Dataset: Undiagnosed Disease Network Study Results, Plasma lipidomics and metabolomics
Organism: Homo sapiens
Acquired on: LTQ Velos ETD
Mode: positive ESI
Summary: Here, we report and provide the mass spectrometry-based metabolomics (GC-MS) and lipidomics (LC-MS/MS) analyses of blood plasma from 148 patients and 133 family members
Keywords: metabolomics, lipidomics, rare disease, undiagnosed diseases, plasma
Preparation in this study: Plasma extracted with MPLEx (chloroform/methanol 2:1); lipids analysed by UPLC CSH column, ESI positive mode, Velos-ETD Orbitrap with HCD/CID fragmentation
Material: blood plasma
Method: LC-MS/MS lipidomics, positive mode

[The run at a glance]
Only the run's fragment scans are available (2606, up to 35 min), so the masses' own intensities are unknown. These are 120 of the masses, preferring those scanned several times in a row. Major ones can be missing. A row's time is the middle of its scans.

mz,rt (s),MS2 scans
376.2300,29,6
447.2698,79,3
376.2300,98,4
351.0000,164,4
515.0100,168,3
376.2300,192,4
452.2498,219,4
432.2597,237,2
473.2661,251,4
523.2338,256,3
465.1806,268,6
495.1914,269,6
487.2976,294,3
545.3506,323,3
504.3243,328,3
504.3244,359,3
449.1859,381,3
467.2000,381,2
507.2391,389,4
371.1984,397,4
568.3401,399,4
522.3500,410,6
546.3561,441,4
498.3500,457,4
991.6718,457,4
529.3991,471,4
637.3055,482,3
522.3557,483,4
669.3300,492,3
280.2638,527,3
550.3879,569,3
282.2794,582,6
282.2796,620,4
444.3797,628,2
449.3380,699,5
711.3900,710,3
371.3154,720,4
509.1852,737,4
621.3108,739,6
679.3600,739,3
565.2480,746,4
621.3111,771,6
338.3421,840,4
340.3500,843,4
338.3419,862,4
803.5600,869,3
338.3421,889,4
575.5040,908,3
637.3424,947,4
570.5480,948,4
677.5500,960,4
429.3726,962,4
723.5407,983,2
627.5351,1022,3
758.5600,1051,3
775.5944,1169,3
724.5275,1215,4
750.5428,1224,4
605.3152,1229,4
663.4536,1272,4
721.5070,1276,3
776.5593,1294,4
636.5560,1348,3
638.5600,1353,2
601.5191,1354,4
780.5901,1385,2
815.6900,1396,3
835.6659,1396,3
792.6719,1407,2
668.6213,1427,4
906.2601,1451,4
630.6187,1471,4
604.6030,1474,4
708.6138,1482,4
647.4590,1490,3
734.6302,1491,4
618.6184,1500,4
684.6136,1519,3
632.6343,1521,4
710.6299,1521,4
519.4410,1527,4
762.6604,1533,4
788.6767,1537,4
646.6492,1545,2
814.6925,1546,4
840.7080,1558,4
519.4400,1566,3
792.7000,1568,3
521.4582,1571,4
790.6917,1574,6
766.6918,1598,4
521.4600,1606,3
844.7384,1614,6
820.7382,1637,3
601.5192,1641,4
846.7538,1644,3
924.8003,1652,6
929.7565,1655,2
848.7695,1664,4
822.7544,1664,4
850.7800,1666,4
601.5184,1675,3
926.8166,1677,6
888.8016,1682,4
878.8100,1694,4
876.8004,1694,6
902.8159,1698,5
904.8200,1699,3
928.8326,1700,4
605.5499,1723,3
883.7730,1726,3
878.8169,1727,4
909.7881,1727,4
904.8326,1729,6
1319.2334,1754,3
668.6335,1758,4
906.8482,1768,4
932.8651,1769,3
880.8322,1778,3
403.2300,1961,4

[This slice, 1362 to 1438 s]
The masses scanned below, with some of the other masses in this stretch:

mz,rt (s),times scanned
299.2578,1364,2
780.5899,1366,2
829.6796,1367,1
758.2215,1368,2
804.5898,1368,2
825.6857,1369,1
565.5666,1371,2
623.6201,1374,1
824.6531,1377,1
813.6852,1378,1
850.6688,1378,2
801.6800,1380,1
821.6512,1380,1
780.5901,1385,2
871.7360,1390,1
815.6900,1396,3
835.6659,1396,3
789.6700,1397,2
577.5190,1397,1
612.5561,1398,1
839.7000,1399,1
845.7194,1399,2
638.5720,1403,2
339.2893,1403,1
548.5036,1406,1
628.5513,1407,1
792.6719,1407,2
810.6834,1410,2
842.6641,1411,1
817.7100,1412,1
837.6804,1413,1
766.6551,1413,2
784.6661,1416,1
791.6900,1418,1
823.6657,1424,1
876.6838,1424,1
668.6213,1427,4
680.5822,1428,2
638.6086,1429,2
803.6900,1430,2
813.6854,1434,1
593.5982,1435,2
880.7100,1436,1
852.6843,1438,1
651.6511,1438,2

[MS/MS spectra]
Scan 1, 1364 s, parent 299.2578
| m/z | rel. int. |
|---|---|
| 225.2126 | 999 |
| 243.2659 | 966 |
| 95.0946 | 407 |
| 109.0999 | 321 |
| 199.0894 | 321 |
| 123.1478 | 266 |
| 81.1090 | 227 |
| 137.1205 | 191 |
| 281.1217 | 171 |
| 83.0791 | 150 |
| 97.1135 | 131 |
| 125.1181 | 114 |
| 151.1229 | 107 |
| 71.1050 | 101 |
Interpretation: Ion formula C18H35O3+; adduct and structure open. This scan alone may not settle the call.

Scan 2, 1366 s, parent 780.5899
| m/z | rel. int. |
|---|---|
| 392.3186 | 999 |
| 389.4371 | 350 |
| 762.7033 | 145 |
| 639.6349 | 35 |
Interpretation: Ion formula probably C45H83NO7P+. This scan alone may not settle the call.

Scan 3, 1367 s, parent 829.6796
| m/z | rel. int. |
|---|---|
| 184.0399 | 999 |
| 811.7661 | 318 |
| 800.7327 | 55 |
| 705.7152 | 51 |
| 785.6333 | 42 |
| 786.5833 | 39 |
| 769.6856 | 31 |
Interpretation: Ion formula probably C47H94N2O7P+. This scan alone may not settle the call.
Annotated peaks:
184.0399 C11H6NO2+

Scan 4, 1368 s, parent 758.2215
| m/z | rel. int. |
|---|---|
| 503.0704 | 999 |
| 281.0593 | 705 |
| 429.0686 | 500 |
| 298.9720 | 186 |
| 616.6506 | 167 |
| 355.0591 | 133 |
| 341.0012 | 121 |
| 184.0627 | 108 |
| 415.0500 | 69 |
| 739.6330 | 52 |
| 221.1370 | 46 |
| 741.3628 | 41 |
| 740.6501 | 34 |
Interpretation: Likely siloxane background ion. This scan alone may not settle the call.

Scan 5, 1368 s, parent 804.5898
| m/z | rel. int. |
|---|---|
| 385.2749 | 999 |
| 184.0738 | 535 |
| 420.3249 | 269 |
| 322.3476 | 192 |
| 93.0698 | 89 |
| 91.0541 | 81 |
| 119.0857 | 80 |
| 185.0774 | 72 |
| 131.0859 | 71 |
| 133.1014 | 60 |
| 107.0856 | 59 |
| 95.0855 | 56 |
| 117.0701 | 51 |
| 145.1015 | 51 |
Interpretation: Ion formula C47H83NO7P+; adduct and structure open. Class: Glycerophospholipids.
Annotated peaks:
385.2749 C25H37O3+
322.3476 C22H44N+
184.0738 C5H15NO4P+
145.1015 C11H13+
133.1014 C10H13+
131.0859 C10H11+
119.0857 C9H11+
117.0701 C9H9+
107.0856 C8H11+
95.0855 C7H11+
93.0698 C7H9+
91.0541 C7H7+

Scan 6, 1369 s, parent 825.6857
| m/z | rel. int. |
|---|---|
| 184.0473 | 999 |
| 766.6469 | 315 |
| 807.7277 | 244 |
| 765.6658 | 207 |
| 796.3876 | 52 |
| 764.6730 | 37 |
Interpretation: Ion formula probably C48H94N2O6P+. This scan alone may not settle the call.

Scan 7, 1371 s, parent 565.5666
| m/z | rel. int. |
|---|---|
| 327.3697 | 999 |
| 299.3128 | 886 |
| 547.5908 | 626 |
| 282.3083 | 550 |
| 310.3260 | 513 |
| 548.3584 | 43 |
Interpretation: Ion formula C36H73N2O2+; adduct and structure open. This scan alone may not settle the call. Much of the strong signal is not assigned to this ion.

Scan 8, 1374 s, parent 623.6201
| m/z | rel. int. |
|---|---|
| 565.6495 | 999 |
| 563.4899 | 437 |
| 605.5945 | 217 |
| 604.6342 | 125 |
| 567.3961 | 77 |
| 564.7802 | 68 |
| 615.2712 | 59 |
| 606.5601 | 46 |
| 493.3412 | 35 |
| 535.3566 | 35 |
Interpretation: Likely inorganic or metal-containing ion. This scan alone may not settle the call.

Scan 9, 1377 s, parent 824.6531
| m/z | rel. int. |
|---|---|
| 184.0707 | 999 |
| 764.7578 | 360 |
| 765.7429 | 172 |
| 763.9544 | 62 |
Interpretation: Ion formula probably C48H91NO7P+.

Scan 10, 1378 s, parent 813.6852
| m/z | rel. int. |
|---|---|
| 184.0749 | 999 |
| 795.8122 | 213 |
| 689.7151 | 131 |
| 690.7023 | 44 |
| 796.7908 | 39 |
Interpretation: SM 42:2;O2, C47H93N2O6P, [M+H]+; sphingomyelin by its class-specific fragments.
Annotated peaks:
184.0749 C12H10NO+

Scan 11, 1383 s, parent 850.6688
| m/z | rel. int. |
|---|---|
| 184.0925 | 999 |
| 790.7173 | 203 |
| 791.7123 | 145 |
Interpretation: Ion formula C50H93NO7P+; adduct and structure open. This scan alone may not settle the call. Much of the strong signal is not assigned to this ion.

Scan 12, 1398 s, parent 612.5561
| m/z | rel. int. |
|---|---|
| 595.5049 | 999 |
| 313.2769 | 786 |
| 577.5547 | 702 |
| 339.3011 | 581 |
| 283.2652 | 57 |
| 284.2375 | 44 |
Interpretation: Ion formula C37H74NO5+; adduct and structure open.

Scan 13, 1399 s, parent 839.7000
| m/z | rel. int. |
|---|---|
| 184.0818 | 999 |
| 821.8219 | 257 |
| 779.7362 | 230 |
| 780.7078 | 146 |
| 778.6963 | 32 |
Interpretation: Ion formula probably C49H96N2O6P+. This scan alone may not settle the call.

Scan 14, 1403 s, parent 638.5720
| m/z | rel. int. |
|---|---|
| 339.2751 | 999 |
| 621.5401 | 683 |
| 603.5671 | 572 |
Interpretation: Ion formula C39H76NO5+; adduct and structure open. This scan alone may not settle the call.

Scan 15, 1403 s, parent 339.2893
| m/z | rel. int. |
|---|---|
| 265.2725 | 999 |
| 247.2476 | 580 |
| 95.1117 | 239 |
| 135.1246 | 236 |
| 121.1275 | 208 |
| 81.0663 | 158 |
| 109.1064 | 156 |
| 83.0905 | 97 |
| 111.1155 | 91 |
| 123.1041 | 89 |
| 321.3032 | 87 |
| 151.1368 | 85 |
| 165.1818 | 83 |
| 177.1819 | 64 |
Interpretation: Ion formula probably C21H39O3+. This scan alone may not settle the call.

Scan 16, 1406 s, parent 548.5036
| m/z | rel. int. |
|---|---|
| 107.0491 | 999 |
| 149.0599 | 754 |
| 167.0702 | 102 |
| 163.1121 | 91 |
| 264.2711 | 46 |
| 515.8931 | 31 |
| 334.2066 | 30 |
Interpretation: [M+NH4]+ of C35H62O3; probably Irganox 1076, CCCCCCCCCCCCCCCCCCOC(=O)CCc1cc(C(C)(C)C)c(O)c(C(C)(C)C)c1 or a near isomer. Class: Fatty Acyls.
Annotated peaks:
167.0702 C9H11O3+
163.1121 C11H15O+
149.0599 C9H9O2+
107.0491 C7H7O+

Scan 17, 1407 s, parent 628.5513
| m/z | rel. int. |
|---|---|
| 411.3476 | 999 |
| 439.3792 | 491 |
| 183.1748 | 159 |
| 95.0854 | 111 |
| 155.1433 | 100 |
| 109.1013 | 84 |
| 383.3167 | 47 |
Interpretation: triacylglycerol; TG 34:0; C37H70O6; [M+NH4]+.
Annotated peaks:
439.3792 C27H51O4+ loss of C10H23NO2
411.3476 C25H47O4+
383.3167 C23H43O4+
183.1748 C12H23O+
155.1433 C10H19O+
109.1013 C8H13+
95.0854 C7H11+

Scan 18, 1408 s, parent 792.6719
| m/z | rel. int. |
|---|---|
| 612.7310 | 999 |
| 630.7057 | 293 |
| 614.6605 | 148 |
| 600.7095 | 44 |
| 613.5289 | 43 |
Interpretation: Ion formula C48H90NO7+; adduct and structure open. This scan alone may not settle the call. Much of the strong signal is not assigned to this ion.

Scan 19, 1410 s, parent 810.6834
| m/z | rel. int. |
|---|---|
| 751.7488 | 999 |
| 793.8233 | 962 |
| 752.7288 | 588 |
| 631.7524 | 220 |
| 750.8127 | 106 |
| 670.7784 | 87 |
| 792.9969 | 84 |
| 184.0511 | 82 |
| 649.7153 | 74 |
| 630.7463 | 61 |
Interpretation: Ion formula probably C48H92NO8+. This scan alone may not settle the call. Much of the strong signal is not assigned to this ion.

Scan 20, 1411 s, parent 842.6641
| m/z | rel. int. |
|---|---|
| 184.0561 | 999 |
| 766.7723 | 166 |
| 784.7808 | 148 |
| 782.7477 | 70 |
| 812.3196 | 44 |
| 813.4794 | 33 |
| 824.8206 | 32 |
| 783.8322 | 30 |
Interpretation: Ion formula C48H93NO8P+; adduct and structure open. This scan alone may not settle the call.

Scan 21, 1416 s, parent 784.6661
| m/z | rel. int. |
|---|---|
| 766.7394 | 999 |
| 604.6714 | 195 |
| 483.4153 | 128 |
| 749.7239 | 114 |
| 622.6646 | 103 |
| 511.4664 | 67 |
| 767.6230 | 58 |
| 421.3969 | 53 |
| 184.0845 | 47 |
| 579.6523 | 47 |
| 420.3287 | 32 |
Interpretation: Ion formula C46H90NO8+; adduct and structure open. This scan alone may not settle the call. Much of the strong signal is not assigned to this ion.

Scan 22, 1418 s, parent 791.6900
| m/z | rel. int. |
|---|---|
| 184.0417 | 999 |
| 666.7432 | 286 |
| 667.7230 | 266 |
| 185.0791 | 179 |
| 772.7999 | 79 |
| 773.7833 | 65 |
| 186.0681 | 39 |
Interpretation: Ion formula probably C45H94N2O6P+. The selected precursor is its M+2 isotope peak.

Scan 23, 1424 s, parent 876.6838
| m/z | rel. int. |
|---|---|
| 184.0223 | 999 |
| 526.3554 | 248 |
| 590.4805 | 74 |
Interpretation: Ion formula probably C52H95NO7P+. This scan alone may not settle the call.

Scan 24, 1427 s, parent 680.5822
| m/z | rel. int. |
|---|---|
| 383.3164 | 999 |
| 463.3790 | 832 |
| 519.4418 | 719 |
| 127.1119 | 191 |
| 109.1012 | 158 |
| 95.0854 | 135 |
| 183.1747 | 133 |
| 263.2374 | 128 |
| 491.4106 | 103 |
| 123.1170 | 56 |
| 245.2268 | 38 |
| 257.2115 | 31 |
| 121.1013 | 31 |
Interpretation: Level 3: TG 38:2 | C41H74O6 | [M+NH4]+. Sum composition; the individual chains are not resolved.
Annotated peaks:
519.4418 C33H59O4+ loss of C8H19NO2
491.4106 C31H55O4+ loss of C10H23NO2
463.3790 C29H51O4+
383.3164 C23H43O4+
263.2374 C18H31O+
183.1747 C12H23O+
127.1119 C8H15O+
123.1170 C9H15+
109.1012 C8H13+
95.0854 C7H11+

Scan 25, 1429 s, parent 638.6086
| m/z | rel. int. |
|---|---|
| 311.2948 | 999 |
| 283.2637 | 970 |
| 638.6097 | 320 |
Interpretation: Ion formula probably C40H80NO4+.
Annotated peaks:
638.6097 C40H80NO4+ precursor
311.2948 C20H39O2+
283.2637 C18H35O2+

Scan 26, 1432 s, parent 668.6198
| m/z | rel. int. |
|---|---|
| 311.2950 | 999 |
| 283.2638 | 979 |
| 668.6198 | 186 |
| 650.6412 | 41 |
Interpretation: Ion formula probably C41H82NO5+.
Annotated peaks:
668.6198 C41H82NO5+ precursor
311.2950 C20H39O2+
283.2638 C18H35O2+

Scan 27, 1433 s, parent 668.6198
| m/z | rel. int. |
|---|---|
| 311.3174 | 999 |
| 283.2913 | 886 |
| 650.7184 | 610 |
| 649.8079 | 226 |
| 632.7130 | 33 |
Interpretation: Ion formula probably C41H82NO5+. This scan alone may not settle the call.

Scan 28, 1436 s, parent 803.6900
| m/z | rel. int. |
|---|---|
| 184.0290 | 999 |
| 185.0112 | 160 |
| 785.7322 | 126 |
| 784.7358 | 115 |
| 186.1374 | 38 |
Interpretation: Tentatively the lipid SM 41:1;O2 (C46H93N2O6P, [M+H]+). The selected precursor is its M+2 isotope peak.

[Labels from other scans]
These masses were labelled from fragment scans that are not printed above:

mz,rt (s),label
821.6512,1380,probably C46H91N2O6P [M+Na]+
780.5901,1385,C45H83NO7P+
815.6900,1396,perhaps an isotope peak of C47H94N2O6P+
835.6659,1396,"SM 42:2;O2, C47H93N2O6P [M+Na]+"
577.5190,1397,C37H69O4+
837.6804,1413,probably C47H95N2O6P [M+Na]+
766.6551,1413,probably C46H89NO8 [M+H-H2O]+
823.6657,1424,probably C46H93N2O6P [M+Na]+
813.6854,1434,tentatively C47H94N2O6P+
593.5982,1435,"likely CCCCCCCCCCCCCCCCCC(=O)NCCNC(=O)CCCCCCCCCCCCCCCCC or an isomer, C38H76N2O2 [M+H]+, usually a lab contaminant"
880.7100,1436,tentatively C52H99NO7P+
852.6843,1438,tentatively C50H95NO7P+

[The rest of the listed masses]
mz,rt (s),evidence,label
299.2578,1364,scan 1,probably C18H35O3+
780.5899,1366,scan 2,tentatively C45H83NO7P+
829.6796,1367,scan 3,tentatively C47H94N2O7P+
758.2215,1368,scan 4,probably a siloxane background ion
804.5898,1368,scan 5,C47H83NO7P+
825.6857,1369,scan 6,tentatively C48H94N2O6P+
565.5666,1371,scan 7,probably C36H73N2O2+ (the spectrum may be mixed)
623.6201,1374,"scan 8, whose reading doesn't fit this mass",unknown
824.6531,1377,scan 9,tentatively C48H91NO7P+
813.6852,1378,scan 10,"SM 42:2;O2, C47H93N2O6P [M+H]+"
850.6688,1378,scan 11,probably C50H93NO7P+ (the spectrum may be mixed)
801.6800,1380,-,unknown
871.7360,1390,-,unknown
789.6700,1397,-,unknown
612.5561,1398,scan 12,probably C37H74NO5+
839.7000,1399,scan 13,tentatively C49H96N2O6P+
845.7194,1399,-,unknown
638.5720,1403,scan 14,probably C39H76NO5+
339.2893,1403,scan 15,tentatively C21H39O3+
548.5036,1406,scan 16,"likely Irganox 1076 or an isomer, C35H62O3 [M+NH4]+, usually a lab contaminant"
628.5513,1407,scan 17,"TG 34:0, C37H70O6 [M+NH4]+"
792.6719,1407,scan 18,probably C48H90NO7+ (the spectrum may be mixed)
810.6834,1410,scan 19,tentatively C48H92NO8+ (the spectrum may be mixed)
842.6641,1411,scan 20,probably C48H93NO8P+
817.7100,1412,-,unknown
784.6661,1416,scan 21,probably C46H90NO8+ (the spectrum may be mixed)
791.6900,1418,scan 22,perhaps an isotope peak of C45H94N2O6P+
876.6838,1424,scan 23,tentatively C52H95NO7P+
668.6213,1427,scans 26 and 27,tentatively C41H82NO5+
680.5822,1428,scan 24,"TG 38:2, C41H74O6 [M+NH4]+"
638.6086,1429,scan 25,tentatively C40H80NO4+
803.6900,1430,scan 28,perhaps an isotope peak of C46H94N2O6P+
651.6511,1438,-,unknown